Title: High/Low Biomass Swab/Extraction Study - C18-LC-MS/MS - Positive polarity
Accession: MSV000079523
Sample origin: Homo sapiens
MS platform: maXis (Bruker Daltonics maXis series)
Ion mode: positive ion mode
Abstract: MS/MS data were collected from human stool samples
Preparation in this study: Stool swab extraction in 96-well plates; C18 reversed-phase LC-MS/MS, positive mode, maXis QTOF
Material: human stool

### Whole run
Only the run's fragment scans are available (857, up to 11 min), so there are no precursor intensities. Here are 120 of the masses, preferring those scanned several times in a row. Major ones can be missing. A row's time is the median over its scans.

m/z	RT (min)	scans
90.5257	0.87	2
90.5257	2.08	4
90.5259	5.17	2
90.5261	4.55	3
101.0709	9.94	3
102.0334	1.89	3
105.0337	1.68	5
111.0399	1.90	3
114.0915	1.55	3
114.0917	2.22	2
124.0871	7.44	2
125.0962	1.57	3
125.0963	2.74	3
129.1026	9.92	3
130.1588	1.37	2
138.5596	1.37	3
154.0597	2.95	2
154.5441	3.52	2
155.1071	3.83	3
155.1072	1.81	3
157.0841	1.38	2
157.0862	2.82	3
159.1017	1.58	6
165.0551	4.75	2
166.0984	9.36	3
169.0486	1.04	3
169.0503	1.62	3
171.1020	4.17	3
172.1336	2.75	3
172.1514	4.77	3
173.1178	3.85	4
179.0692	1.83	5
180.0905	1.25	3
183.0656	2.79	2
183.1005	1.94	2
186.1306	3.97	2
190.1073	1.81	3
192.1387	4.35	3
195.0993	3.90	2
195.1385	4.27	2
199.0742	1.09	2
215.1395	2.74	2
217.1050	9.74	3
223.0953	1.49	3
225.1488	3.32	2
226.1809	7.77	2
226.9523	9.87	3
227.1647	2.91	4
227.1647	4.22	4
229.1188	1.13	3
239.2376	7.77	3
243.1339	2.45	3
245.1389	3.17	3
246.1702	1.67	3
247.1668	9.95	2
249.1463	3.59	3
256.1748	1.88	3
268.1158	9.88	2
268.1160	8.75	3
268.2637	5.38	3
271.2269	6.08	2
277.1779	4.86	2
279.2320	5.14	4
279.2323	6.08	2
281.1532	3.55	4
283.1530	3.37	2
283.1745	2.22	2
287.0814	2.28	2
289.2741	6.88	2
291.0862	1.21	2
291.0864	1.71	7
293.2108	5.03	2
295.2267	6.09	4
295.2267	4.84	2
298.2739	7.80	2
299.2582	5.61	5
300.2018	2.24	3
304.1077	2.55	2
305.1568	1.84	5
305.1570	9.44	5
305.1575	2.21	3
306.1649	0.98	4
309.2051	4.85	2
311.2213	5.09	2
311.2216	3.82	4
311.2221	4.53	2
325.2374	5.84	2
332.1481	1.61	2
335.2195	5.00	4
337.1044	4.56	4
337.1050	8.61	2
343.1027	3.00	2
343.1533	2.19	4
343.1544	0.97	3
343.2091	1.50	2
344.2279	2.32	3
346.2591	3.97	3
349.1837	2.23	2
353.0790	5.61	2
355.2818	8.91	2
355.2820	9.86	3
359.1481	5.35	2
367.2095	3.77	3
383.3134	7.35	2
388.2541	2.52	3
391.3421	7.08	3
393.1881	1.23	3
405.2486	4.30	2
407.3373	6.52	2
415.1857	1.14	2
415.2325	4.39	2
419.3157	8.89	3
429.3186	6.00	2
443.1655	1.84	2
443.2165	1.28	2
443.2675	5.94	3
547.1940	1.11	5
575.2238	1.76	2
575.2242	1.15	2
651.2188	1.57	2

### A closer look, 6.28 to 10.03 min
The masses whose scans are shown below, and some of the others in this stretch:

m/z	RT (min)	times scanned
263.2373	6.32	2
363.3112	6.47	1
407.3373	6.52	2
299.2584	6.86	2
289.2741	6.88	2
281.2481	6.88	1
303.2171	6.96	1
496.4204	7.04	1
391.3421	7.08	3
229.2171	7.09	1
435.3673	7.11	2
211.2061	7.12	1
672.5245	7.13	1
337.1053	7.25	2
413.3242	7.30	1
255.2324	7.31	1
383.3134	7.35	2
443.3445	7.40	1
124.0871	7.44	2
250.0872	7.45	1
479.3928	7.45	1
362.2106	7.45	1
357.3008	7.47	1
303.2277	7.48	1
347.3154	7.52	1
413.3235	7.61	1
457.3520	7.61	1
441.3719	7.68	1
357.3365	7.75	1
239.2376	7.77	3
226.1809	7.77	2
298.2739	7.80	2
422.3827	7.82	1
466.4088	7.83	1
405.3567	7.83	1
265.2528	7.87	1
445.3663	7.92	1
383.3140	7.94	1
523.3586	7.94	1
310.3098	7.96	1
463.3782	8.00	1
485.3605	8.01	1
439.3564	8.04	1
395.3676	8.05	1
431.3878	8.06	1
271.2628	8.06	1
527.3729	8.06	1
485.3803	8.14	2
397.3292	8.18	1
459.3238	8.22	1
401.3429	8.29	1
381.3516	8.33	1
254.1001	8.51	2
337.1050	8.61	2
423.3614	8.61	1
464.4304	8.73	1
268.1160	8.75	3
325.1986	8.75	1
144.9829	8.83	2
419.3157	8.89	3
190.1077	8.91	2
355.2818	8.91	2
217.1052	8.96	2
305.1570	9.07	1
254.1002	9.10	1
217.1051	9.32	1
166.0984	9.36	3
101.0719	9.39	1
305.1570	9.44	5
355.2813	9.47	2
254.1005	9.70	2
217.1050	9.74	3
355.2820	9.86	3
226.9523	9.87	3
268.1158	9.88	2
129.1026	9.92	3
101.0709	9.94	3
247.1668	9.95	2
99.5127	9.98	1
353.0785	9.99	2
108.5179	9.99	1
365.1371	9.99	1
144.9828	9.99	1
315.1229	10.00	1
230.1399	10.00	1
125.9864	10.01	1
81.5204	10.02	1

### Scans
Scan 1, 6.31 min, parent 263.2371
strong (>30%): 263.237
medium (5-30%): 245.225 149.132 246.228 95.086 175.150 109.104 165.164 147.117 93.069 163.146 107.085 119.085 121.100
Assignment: Composition C18H31O+; not identified further. Confidence 1.00.
Peak formulas, by exact mass:
93.069: C7H9+
95.086: C7H11+
107.085: C8H11+
119.085: C9H11+
121.100: C9H13+
147.117: C11H15+
149.132: C11H17+
165.164: C12H21+ (loss of C6H10O)
175.150: C13H19+ (loss of C5H12O)
245.225: C18H29+ (loss of H2O)
263.237: precursor

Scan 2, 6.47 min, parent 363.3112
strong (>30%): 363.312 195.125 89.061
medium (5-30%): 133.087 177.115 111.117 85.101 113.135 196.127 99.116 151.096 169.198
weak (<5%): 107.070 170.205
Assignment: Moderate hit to 3,6,9,12-Tetraoxatetracosan-1-ol, CCCCCCCCCCCCOCCOCCOCCOCCO; C20H42O5 as [M+H]+. The formula is firmer than the structure. Chain, branch and double-bond positions are not determined.
Peak formulas, by exact mass:
151.096: C6H15O4+
195.125: C8H19O5+
363.312: precursor

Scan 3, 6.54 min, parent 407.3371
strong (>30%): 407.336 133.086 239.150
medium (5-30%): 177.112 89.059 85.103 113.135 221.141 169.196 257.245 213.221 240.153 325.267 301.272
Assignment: Formula C22H46O6, ion [M+H]+. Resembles Laureth-5 (CCCCCCCCCCCCOCCOCCOCCOCCOCCO) but not peak for peak; possibly an isomer. Branching and double-bond position are not determined by this spectrum.
Peak formulas, by exact mass:
169.196: C12H25+
239.150: C10H23O6+
407.336: precursor

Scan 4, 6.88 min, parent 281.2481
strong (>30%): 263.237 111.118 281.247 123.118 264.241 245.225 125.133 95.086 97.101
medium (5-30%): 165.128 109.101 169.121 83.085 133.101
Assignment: Composition C18H33O2+; not identified further. Confidence 1.00.
Peak formulas, by exact mass:
83.085: C6H11+
95.086: C7H11+
97.101: C7H13+
109.101: C8H13+
111.118: C8H15+
123.118: C9H15+
125.133: C9H17+
133.101: C10H13+
165.128: C11H17O+
245.225: C18H29+ (loss of 2 H2O)
263.237: C18H31O+ (loss of H2O)
281.247: precursor

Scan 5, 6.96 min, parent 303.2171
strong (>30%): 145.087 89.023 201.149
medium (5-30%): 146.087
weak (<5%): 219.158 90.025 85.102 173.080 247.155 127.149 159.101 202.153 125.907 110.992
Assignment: Ion C16H31O5+, likely [M+H]+ of C16H30O5; structure open. Confidence 0.96. Class: Fatty Acyls.
Ranked candidates for C16H30O5 [M+H]+:
dibutyl 2-butoxybutanedioate, CCCCOC(=O)CC(OCCCC)C(=O)OCCCC: 0.50
bis(2-methylpropyl) 2-(2-methylpropoxy)butanedioate, CC(C)COC(=O)CC(OCC(C)C)C(=O)OCC(C)C: 0.15
other: 0.35
Peak formulas, by exact mass:
89.023: C3H5O3+
145.087: C7H13O3+
201.149: C11H21O3+
219.158: C11H23O4+ (loss of C5H8O)

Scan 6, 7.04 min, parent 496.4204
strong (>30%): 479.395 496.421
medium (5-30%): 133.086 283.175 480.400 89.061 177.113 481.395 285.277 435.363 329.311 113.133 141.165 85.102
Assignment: Tentatively 3,6,9,12,15,18-Hexaoxadotriacontan-1-ol, CCCCCCCCCCCCCCOCCOCCOCCOCCOCCOCCO or a related isomer (C26H54O7, [M+NH4]+). Confidence 0.64.
Peak formulas, by exact mass:
85.102: C6H13+
113.133: C8H17+
141.165: C10H21+
283.175: C12H27O7+
479.395: C26H55O7+ (loss of NH3)
496.421: precursor

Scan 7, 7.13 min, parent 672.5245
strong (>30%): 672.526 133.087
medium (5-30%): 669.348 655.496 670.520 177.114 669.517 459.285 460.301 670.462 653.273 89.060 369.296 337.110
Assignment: Best ion formula, uncertain: C34H74NO11+. The call may need more than this one scan.

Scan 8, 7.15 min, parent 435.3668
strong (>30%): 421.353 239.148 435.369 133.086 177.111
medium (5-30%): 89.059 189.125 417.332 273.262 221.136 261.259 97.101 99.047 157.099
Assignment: Best ion formula, uncertain: C24H51O6+. This scan alone may not settle the call.

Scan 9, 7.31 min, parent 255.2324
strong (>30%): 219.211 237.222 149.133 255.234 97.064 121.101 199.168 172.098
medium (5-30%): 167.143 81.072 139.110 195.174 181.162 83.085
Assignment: Composition C16H31O2+; not identified further. Confidence 1.00.
Peak formulas, by exact mass:
83.085: C6H11+
97.064: C6H9O+
121.101: C9H13+
139.110: C9H15O+
167.143: C11H19O+ (loss of C5H12O)
195.174: C13H23O+ (loss of C3H8O)
199.168: C12H23O2+ (loss of C4H8)
219.211: C16H27+ (loss of 2 H2O)
237.222: C16H29O+ (loss of H2O)
255.234: precursor

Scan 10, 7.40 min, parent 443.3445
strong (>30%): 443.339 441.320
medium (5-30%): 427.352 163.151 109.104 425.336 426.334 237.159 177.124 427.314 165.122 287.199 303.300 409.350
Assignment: Losses from the precursor: H2O to 425.336. Low-mass fragments fit 165.122 C6H17N2O3+.

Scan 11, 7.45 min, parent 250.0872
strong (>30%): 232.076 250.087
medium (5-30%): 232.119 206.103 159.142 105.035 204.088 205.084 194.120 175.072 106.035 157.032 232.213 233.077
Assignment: Composition C16H12NO2+; not identified further. This scan alone may not settle the call. Some main peaks are unassigned, so the spectrum may be mixed.

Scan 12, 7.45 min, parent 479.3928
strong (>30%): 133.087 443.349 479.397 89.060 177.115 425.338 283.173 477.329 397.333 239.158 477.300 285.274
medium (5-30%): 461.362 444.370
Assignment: Best ion formula, uncertain: C26H55O7+. This ion alone may not settle the call. Some main peaks are unassigned, so the spectrum may be mixed.

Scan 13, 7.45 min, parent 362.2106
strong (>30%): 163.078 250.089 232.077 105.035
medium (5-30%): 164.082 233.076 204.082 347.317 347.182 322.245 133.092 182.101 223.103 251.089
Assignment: Best ion formula, uncertain: C24H28NO2+. Some main peaks are unassigned, so the spectrum may be mixed.

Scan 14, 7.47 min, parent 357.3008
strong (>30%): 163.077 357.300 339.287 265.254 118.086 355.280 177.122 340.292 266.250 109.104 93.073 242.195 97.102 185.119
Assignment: Best ion formula, uncertain: C21H41O4+. Some main peaks are unassigned, so the spectrum may be mixed.

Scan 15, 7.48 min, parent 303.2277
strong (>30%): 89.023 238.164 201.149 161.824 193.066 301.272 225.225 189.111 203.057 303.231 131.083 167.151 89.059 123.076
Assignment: Composition C18H32NaO2+; not identified further. This ion alone may not settle the call. Some main peaks are unassigned, so the spectrum may be mixed.

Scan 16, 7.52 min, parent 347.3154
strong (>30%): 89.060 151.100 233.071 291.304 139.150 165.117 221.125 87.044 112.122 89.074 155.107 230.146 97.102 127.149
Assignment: Best ion formula, uncertain: C20H43O4+. This scan alone may not settle the call. Some main peaks are unassigned, so the spectrum may be mixed.

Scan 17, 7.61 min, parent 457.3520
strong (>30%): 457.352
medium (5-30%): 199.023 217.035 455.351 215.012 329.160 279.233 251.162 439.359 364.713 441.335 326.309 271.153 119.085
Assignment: Best ion formula, uncertain: C24H50NaO6+. This ion alone may not settle the call.

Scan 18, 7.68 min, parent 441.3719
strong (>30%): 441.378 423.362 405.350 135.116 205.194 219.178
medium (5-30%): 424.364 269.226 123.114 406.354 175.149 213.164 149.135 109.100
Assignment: Ranked ion formulas (unconfirmed): C25H49N2O4+ 0.33. Losses from the precursor: H2O to 423.362, 2 H2O to 405.350.

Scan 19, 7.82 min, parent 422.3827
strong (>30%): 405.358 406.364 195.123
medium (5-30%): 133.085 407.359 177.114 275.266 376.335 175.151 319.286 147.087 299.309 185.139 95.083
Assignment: Best ion formula, uncertain: C23H52NO5+. The call may need more than this one scan. Confidence 0.51.
Ranked candidates for C23H48O5 [M+NH4]+:
2-[2-[2-(2-pentadecoxyethoxy)ethoxy]ethoxy]ethanol, CCCCCCCCCCCCCCCOCCOCCOCCOCCO: 0.22
other: 0.78
Peak formulas, by exact mass:
195.123: C8H19O5+
319.286: C18H39O4+
405.358: C23H49O5+ (loss of NH3)

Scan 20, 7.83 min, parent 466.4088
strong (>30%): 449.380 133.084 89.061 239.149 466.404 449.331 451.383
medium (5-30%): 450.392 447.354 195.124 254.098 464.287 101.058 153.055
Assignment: Losses from the precursor: NH3 to 449.380. Low-mass fragments fit 89.061 C4H9O2+.

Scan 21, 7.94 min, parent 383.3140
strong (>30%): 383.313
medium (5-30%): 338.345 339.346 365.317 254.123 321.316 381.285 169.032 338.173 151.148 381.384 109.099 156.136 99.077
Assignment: Low-mass fragments fit 151.148 C11H19+.

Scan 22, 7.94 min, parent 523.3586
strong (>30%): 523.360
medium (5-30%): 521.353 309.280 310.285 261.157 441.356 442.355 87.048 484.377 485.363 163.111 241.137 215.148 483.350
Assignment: Composition C28H52NaO7+; not identified further. This ion alone may not settle the call.

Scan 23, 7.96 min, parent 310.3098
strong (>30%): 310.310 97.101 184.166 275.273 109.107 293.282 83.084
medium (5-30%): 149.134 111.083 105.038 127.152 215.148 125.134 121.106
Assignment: Composition C20H40NO+; not identified further. This scan alone may not settle the call. Some main peaks are unassigned, so the spectrum may be mixed.

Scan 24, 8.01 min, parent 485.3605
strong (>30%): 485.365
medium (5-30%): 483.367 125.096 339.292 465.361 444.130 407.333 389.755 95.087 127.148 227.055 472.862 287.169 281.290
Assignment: Best ion formula, uncertain: C29H50NaO4+. This ion alone may not settle the call.

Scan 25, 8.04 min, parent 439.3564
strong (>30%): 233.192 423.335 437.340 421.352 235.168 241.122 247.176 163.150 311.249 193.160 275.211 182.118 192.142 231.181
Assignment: Best ion formula, uncertain: C30H47O2+. This scan alone may not settle the call. Some main peaks are unassigned, so the spectrum may be mixed.

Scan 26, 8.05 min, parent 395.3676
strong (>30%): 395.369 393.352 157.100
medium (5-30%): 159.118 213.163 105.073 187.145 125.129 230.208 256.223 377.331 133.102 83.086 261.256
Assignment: Best ion formula, uncertain: C29H47+. Some main peaks are unassigned, so the spectrum may be mixed.

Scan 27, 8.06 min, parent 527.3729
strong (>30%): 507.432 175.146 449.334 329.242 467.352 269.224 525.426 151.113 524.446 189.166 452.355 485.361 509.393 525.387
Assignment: Composition C33H51O5+; not identified further. This scan alone may not settle the call. Some main peaks are unassigned, so the spectrum may be mixed.

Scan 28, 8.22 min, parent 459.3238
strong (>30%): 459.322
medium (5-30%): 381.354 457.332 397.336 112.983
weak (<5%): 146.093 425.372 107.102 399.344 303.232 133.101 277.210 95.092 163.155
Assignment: Best ion formula, uncertain: C30H44NaO2+. This ion alone may not settle the call.

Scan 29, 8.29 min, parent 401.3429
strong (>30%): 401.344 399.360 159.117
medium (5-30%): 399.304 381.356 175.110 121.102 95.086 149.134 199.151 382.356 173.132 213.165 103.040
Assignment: Best ion formula, uncertain: C27H45O2+.

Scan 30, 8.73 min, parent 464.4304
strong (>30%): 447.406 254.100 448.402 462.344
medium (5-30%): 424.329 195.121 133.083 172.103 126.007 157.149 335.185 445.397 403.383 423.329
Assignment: Losses from the precursor: NH3 to 447.406.

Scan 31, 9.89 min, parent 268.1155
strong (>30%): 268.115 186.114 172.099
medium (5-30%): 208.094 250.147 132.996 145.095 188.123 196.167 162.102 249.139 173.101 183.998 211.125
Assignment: Best ion formula, uncertain: C11H19NNaO5+. This scan alone may not settle the call.

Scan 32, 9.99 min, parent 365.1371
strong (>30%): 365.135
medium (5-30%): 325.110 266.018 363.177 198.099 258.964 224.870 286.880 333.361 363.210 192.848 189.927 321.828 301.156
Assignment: Best ion formula, uncertain: C20H22NaO5+. This ion alone may not settle the call.

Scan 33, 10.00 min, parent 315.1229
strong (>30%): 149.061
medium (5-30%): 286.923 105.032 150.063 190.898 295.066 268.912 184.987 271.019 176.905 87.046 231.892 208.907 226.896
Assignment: Best ion formula, uncertain: C18H19O5+. This ion alone may not settle the call. Some main peaks are unassigned, so the spectrum may be mixed.

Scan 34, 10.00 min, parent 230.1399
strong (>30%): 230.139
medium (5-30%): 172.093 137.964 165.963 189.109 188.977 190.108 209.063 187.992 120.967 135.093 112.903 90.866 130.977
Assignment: Best ion formula, uncertain: C12H16N5+. The call may need more than this one scan. Some main peaks are unassigned, so the spectrum may be mixed.

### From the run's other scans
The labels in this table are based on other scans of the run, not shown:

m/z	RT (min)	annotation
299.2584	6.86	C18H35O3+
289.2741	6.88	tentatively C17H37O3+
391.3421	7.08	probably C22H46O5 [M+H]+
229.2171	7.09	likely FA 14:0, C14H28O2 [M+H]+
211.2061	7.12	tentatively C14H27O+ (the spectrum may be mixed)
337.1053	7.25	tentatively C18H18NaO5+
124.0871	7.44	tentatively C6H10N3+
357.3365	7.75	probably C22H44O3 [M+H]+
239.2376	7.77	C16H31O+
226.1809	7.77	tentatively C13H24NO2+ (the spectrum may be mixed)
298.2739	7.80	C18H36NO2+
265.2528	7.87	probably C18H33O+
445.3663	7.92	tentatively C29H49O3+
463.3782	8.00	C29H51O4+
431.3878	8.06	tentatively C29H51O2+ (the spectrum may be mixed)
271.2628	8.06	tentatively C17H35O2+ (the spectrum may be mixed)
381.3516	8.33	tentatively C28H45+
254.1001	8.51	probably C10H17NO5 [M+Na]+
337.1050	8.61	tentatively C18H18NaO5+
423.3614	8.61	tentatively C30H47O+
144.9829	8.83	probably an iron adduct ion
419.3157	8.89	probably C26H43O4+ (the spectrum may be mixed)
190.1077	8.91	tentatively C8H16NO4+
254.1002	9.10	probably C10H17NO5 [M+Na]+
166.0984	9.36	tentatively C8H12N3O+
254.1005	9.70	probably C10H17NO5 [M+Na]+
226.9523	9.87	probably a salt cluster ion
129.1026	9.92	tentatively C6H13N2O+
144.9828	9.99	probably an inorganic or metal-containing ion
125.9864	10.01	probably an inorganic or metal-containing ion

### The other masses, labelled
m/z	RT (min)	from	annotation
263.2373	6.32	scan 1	C18H31O+
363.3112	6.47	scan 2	tentatively 3,6,9,12-Tetraoxatetracosan-1-ol or an isomer, C20H42O5 [M+H]+, usually a lab contaminant
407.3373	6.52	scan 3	tentatively Laureth-5 or an isomer, C22H46O6 [M+H]+, usually a lab contaminant
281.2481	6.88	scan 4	C18H33O2+
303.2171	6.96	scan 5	probably C16H30O5 [M+H]+
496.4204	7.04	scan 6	tentatively 3,6,9,12,15,18-Hexaoxadotriacontan-1-ol or an isomer, C26H54O7 [M+NH4]+, usually a lab contaminant
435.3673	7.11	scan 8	tentatively C24H51O6+
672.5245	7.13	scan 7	tentatively C34H74NO11+
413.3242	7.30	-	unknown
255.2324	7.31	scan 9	C16H31O2+
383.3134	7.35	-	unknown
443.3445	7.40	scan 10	unknown
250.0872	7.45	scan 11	probably C16H12NO2+ (the spectrum may be mixed)
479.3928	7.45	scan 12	tentatively C26H55O7+ (the spectrum may be mixed)
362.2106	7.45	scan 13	tentatively C24H28NO2+ (the spectrum may be mixed)
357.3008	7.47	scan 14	tentatively C21H41O4+ (the spectrum may be mixed)
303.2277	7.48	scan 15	probably C18H32NaO2+ (the spectrum may be mixed)
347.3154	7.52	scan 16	tentatively C20H43O4+ (the spectrum may be mixed)
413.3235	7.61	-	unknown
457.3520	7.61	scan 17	tentatively C24H50NaO6+
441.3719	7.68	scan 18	unknown
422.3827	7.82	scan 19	tentatively C23H52NO5+
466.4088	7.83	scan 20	unknown
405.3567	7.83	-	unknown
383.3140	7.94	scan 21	unknown
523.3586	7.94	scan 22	probably C28H52NaO7+
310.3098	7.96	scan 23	probably C20H40NO+ (the spectrum may be mixed)
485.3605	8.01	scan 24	tentatively C29H50NaO4+
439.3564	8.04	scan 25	tentatively C30H47O2+ (the spectrum may be mixed)
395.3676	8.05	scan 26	tentatively C29H47+ (the spectrum may be mixed)
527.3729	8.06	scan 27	probably C33H51O5+ (the spectrum may be mixed)
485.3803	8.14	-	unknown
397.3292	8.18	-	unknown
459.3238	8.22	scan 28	tentatively C30H44NaO2+
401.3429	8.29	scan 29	tentatively C27H45O2+
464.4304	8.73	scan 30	unknown
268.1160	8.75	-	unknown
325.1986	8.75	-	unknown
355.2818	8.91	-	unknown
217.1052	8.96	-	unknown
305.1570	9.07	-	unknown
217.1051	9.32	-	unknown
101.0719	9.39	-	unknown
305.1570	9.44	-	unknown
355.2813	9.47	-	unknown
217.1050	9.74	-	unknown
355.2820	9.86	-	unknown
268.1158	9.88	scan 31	tentatively C11H19NNaO5+
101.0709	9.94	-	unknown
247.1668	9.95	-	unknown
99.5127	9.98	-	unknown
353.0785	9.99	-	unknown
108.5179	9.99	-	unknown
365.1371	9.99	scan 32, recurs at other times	tentatively C20H22NaO5+ (perhaps background, or a peak's tail)
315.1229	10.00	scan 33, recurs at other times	tentatively C18H19O5+ (the spectrum may be mixed) (perhaps background, or a peak's tail)
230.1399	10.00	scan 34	tentatively C12H16N5+ (the spectrum may be mixed)
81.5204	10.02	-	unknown